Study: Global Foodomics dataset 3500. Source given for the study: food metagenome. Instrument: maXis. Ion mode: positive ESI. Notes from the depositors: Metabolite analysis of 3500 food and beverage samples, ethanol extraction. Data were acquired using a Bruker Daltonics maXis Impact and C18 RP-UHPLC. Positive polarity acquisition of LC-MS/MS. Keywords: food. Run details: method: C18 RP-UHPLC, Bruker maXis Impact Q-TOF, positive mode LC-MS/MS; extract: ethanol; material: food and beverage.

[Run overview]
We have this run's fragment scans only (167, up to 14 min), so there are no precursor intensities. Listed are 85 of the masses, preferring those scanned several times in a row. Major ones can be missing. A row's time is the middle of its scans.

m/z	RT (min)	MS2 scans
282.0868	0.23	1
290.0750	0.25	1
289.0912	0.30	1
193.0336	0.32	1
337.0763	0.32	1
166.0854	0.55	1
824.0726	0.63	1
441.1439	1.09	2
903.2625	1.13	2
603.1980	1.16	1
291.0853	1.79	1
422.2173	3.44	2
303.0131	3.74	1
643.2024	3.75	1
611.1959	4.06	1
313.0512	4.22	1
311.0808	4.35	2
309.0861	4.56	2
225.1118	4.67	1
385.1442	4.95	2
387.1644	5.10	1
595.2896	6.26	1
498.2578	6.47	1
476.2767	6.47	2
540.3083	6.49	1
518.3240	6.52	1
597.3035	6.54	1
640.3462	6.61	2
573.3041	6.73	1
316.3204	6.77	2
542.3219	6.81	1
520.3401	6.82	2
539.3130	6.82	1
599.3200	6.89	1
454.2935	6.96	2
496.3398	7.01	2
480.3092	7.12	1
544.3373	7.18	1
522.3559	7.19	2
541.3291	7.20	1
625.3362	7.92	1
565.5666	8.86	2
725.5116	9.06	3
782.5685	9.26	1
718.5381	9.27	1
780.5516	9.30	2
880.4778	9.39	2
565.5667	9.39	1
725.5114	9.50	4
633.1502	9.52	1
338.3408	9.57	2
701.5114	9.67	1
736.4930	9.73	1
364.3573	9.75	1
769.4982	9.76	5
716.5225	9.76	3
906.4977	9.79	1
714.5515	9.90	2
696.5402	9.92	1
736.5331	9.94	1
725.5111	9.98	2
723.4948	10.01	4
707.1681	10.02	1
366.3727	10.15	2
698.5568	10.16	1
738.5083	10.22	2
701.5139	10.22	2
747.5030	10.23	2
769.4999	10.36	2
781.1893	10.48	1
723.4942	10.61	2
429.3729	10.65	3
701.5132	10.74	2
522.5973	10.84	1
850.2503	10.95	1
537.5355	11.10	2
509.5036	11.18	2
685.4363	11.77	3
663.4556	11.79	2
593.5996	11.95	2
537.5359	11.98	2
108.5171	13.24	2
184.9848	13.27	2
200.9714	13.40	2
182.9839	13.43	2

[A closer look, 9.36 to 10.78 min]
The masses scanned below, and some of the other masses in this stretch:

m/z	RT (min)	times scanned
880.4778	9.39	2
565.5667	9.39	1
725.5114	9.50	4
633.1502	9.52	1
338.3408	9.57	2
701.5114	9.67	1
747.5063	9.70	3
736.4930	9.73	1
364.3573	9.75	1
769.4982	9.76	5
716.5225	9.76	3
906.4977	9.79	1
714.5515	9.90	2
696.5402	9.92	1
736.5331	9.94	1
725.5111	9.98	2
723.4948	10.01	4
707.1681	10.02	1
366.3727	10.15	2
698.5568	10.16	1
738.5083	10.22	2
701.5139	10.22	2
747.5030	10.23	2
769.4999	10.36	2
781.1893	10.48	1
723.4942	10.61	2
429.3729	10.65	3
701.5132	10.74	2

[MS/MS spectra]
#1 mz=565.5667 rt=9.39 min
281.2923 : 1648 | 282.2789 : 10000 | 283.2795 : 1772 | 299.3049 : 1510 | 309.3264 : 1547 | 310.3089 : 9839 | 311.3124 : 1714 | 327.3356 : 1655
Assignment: Tentatively N-[2-(hexadecanoylamino)ethyl]octadecanamide, CCCCCCCCCCCCCCCCCC(=O)NCCNC(=O)CCCCCCCCCCCCCCC or a related isomer (C36H72N2O2, [M+H]+). (p = 0.52). Class: Fatty Acyls.
Candidates for C36H72N2O2 [M+H]+, with the chance of each: 0.43 N-[2-(hexadecanoylamino)ethyl]octadecanamide, CCCCCCCCCCCCCCCCCC(=O)NCCNC(=O)CCCCCCCCCCCCCCC | 0.57 other
Peaks: 327.3356: C20H43N2O+ | 310.3089: C20H40NO+ | 309.3264: C20H41N2+ | 299.3049: C18H39N2O+ | 282.2789: C18H36NO+ | 281.2923: C18H37N2+

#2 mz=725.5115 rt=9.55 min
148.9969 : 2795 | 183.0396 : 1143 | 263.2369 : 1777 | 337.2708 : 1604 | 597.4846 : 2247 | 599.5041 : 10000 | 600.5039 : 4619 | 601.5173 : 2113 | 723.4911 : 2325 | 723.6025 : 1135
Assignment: Likely formula C41H73O8P ([M+H]+, ion C41H74O8P+). (p = 0.86). Class: Glycerophospholipids.
Peaks: 601.5173: C39H69O4+ | 599.5041: C39H67O4+ | 337.2708: C21H37O3+ | 263.2369: C18H31O+ | 183.0396: C5H12O5P+

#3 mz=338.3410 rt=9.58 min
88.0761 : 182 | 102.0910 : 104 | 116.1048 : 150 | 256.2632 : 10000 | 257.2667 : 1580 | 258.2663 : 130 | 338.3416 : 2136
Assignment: Likely N-cyclohexylhexadecanamide, CCCCCCCCCCCCCCCC(=O)NC1CCCCC1 or a close isomer (C22H43NO, [M+H]+). (p = 0.75). Class: Fatty Acyls.
Peaks: 338.3416: C22H44NO+ (precursor) | 256.2632: C16H34NO+

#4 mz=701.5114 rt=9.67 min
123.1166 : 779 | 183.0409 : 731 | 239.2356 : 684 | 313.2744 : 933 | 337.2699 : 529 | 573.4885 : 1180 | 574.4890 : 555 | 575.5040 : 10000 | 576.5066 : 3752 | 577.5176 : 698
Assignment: Tentatively 1-palmitoyl-2-linoleoyl-glycero-3-phosphoethanol, CCCCCC=CCC=CCCCCCCCC(=O)OC(COC(=O)CCCCCCCCCCCCCCC)COP(=O)(O)OCC or a related isomer (C39H73O8P, [M+H]+). (p = 0.55). Class: Glycerophospholipids.
Peaks: 577.5176: C37H69O4+ | 575.5040: C37H67O4+ | 573.4885: C37H65O4+ | 337.2699: C21H37O3+ | 313.2744: C19H37O3+ | 239.2356: C16H31O+ | 183.0409: C5H12O5P+ | 123.1166: C9H15+

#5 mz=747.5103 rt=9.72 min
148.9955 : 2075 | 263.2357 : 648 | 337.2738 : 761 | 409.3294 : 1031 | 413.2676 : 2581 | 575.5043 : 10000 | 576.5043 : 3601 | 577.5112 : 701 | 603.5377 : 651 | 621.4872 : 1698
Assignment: Tentative composition C40H76O10P+. A better scan would help confirm this. (p = 0.71).
Peaks: 603.5377: C39H71O4+ | 575.5043: C37H67O4+ | 413.2676: C19H42O7P+ | 409.3294: C25H45O4+ | 337.2738: C21H37O3+ | 263.2357: C18H31O+

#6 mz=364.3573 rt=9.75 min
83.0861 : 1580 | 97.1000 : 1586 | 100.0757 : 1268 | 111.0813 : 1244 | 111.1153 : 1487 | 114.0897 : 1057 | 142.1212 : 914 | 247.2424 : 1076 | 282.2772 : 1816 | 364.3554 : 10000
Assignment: A weak lead: FA 18:1 amide of cyclohexylamine, C24H45NO, [M+H]+. (p = 0.54).
Peaks: 364.3554: C24H46NO+ (precursor) | 282.2772: C18H36NO+ | 247.2424: C18H31+ | 142.1212: C8H16NO+ | 114.0897: C6H12NO+ | 111.1153: C8H15+ | 111.0813: C7H11O+ | 100.0757: C5H10NO+ | 97.1000: C7H13+ | 83.0861: C6H11+

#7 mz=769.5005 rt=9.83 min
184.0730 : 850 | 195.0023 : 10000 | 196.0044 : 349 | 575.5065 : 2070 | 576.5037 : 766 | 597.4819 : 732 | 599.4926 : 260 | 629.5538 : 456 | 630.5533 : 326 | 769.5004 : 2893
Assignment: Likely formula C40H75O10P ([M+Na]+, ion C40H75NaO10P+). (p = 0.86). Class: Glycerophospholipids.
Peaks: 769.5004: C40H75NaO10P+ (precursor) | 195.0023: C3H9NaO6P+

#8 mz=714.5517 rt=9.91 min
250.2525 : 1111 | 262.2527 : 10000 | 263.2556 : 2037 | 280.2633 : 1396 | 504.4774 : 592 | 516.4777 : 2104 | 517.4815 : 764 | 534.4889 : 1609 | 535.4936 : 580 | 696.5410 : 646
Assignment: A weak lead: HexCer 34:2;O3, C40H75NO9, [M+H]+. (p = 0.53).
Peaks: 696.5410: C40H74NO8+ | 534.4889: C34H64NO3+ | 516.4777: C34H62NO2+ | 504.4774: C33H62NO2+ | 280.2633: C18H34NO+ | 262.2527: C18H32N+ | 250.2525: C17H32N+

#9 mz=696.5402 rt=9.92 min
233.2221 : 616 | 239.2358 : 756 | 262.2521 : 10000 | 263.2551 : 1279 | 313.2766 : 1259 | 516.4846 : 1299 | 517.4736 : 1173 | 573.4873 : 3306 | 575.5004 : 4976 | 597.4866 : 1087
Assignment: A weak lead: HexCer 34:3;O2, C40H73NO8, [M+H]+. (p = 0.58).
Peaks: 597.4866: C39H65O4+ | 575.5004: C37H67O4+ | 573.4873: C37H65O4+ | 517.4736: C38H61+ | 262.2521: C18H32N+ | 239.2358: C16H31O+

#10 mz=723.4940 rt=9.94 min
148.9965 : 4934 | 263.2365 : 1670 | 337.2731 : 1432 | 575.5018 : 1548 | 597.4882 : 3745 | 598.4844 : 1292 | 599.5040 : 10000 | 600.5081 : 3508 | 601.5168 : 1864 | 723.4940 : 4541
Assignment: Likely formula C41H71O8P ([M+H]+, ion C41H72O8P+). A better scan would help confirm this. (p = 0.89).
Candidates for C41H71O8P [M+H]+, with the chance of each: 0.38 CCC=CCC=CCC=CCCCCCCCC(=O)OC(COC(=O)CCCCCCCC=CCC=CCCCCC)COP(=O)(O)OCC | 0.62 other
Peaks: 723.4940: C41H72O8P+ (precursor) | 601.5168: C39H69O4+ | 599.5040: C39H67O4+ | 575.5018: C37H67O4+ | 337.2731: C21H37O3+ | 263.2365: C18H31O+

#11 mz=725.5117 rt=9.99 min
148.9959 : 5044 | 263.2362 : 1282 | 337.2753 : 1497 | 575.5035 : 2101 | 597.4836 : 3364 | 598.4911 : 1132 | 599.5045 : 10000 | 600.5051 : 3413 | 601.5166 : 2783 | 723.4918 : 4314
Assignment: Likely formula C41H73O8P ([M+H]+, ion C41H74O8P+). (p = 0.88). Class: Glycerophospholipids.
Peaks: 601.5166: C39H69O4+ | 599.5045: C39H67O4+ | 575.5035: C37H67O4+ | 337.2753: C21H37O3+ | 263.2362: C18H31O+

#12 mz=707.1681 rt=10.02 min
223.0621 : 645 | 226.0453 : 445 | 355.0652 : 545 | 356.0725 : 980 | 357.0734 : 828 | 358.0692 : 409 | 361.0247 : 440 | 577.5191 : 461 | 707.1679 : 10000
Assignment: Likely siloxane background ion. A better scan would help confirm this. (p = 0.93)

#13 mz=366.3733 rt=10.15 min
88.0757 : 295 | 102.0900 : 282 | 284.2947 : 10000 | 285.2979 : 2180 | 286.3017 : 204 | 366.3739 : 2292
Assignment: Tentatively N-cyclohexyloctadecanamide, CCCCCCCCCCCCCCCCCC(=O)NC1CCCCC1 or a related isomer (C24H47NO, [M+H]+). (p = 0.66).
Peaks: 366.3739: C24H48NO+ (precursor) | 284.2947: C18H38NO+

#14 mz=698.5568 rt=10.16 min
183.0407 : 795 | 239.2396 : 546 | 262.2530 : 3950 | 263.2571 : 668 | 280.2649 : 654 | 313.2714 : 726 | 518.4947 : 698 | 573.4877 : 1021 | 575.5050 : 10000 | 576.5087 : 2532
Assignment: A weak lead: HexCer 34:2;O2, C40H75NO8, [M+H]+. (p = 0.58).
Peaks: 575.5050: C37H67O4+ | 573.4877: C37H65O4+ | 518.4947: C34H64NO2+ | 313.2714: C19H37O3+ | 280.2649: C18H34NO+ | 262.2530: C18H32N+

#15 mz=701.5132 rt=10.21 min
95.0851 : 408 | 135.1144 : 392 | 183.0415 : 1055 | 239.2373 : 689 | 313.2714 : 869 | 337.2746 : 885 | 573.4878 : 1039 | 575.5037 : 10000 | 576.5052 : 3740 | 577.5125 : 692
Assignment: Tentatively 1-palmitoyl-2-linoleoyl-glycero-3-phosphoethanol, CCCCCC=CCC=CCCCCCCCC(=O)OC(COC(=O)CCCCCCCCCCCCCCC)COP(=O)(O)OCC or a related isomer (C39H73O8P, [M+H]+). (p = 0.56). Class: Glycerophospholipids.
Peaks: 575.5037: C37H67O4+ | 573.4878: C37H65O4+ | 337.2746: C21H37O3+ | 313.2714: C19H37O3+ | 239.2373: C16H31O+ | 183.0415: C5H12O5P+ | 95.0851: C7H11+

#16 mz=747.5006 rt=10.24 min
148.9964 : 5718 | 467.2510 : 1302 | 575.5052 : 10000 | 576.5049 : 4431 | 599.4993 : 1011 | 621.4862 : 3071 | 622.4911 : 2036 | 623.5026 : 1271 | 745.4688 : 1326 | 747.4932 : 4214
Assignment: Tentatively CCCCCC=CCC=CCCCCCCCC(=O)OCC(COP(=O)(O)OCC)OC(=O)CCCCCCCC=CCC=CCCCCC or a related isomer (C41H73O8P, [M+Na]+). (p = 0.53).
Candidates for C41H73O8P [M+Na]+, with the chance of each: 0.43 CCCCCC=CCC=CCCCCCCCC(=O)OCC(COP(=O)(O)OCC)OC(=O)CCCCCCCC=CCC=CCCCCC | 0.57 other
Peaks: 747.4932: C41H73NaO8P+ (precursor) | 623.5026: C39H68NaO4+ | 575.5052: C37H67O4+ | 148.9964: C2H7NaO4P+

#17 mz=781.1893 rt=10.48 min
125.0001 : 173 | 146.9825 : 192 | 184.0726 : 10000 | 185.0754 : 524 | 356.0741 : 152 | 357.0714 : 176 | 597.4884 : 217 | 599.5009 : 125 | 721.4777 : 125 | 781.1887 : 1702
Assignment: Likely siloxane background ion. A better scan would help confirm this. (p = 0.93)

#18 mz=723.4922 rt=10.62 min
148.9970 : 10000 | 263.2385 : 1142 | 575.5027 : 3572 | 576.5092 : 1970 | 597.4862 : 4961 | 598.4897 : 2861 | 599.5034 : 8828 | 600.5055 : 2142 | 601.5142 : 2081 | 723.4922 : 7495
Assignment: Likely formula C41H71O8P ([M+H]+, ion C41H72O8P+). A better scan would help confirm this. (p = 0.81).
Candidates for C41H71O8P [M+H]+, with the chance of each: 0.26 CCC=CCC=CCC=CCCCCCCCC(=O)OC(COC(=O)CCCCCCCC=CCC=CCCCCC)COP(=O)(O)OCC | 0.74 other
Peaks: 723.4922: C41H72O8P+ (precursor) | 601.5142: C39H69O4+ | 599.5034: C39H67O4+ | 575.5027: C37H67O4+

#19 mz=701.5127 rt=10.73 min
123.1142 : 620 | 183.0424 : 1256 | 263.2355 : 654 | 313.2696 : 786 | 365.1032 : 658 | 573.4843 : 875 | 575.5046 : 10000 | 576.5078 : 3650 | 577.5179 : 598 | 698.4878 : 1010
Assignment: Tentatively 1-palmitoyl-2-linoleoyl-glycero-3-phosphoethanol, CCCCCC=CCC=CCCCCCCCC(=O)OC(COC(=O)CCCCCCCCCCCCCCC)COP(=O)(O)OCC or a related isomer (C39H73O8P, [M+H]+). (p = 0.55). Class: Glycerophospholipids.
Peaks: 577.5179: C37H69O4+ | 575.5046: C37H67O4+ | 573.4843: C37H65O4+ | 313.2696: C19H37O3+ | 263.2355: C18H31O+

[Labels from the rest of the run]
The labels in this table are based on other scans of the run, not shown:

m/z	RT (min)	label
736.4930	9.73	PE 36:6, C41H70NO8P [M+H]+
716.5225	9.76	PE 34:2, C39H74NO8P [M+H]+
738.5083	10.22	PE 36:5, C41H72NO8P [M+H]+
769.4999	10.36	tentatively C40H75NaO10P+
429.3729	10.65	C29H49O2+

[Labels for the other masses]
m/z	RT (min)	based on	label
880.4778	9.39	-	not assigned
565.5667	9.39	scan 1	tentatively N-[2-(hexadecanoylamino)ethyl]octadecanamide or an isomer, C36H72N2O2 [M+H]+, usually a lab contaminant
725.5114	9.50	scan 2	probably C41H73O8P [M+H]+
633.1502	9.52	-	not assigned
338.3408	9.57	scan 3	likely N-cyclohexylhexadecanamide or an isomer, C22H43NO [M+H]+, usually a lab contaminant
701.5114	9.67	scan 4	tentatively 1-palmitoyl-2-linoleoyl-glycero-3-phosphoethanol or an isomer, C39H73O8P [M+H]+
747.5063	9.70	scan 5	tentatively C40H76O10P+
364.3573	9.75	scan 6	tentatively FA 18:1 amide of cyclohexylamine, C24H45NO [M+H]+, usually a lab contaminant
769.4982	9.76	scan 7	probably C40H75O10P [M+Na]+
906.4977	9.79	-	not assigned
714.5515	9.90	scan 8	tentatively HexCer 34:2;O3, C40H75NO9 [M+H]+
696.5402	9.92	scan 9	tentatively HexCer 34:3;O2, C40H73NO8 [M+H]+
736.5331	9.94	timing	probably [M+Na]+ of the molecule that gives 714.5515 (tentatively HexCer 34:2;O3)
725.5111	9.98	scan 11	probably C41H73O8P [M+H]+
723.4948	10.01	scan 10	probably C41H71O8P [M+H]+
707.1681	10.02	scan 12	probably a siloxane background ion
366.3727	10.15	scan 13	tentatively N-cyclohexyloctadecanamide or an isomer, C24H47NO [M+H]+, usually a lab contaminant
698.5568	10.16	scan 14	tentatively HexCer 34:2;O2, C40H75NO8 [M+H]+
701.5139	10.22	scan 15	tentatively 1-palmitoyl-2-linoleoyl-glycero-3-phosphoethanol or an isomer, C39H73O8P [M+H]+
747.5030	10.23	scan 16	tentatively CCCCCC=CCC=CCCCCCCCC(=O)OCC(COP(=O)(O)OCC)OC(=O)CCCCCCCC=CCC=CCCCCC or an isomer, C41H73O8P [M+Na]+
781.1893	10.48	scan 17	probably a siloxane background ion
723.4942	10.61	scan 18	probably C41H71O8P [M+H]+
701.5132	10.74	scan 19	tentatively 1-palmitoyl-2-linoleoyl-glycero-3-phosphoethanol or an isomer, C39H73O8P [M+H]+

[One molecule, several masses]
- At 9.90 min, 2 masses probably come from one molecule, tentatively HexCer 34:2;O3 (C40H75NO9): 714.5515 [M+H]+ and 736.5331 [M+Na]+.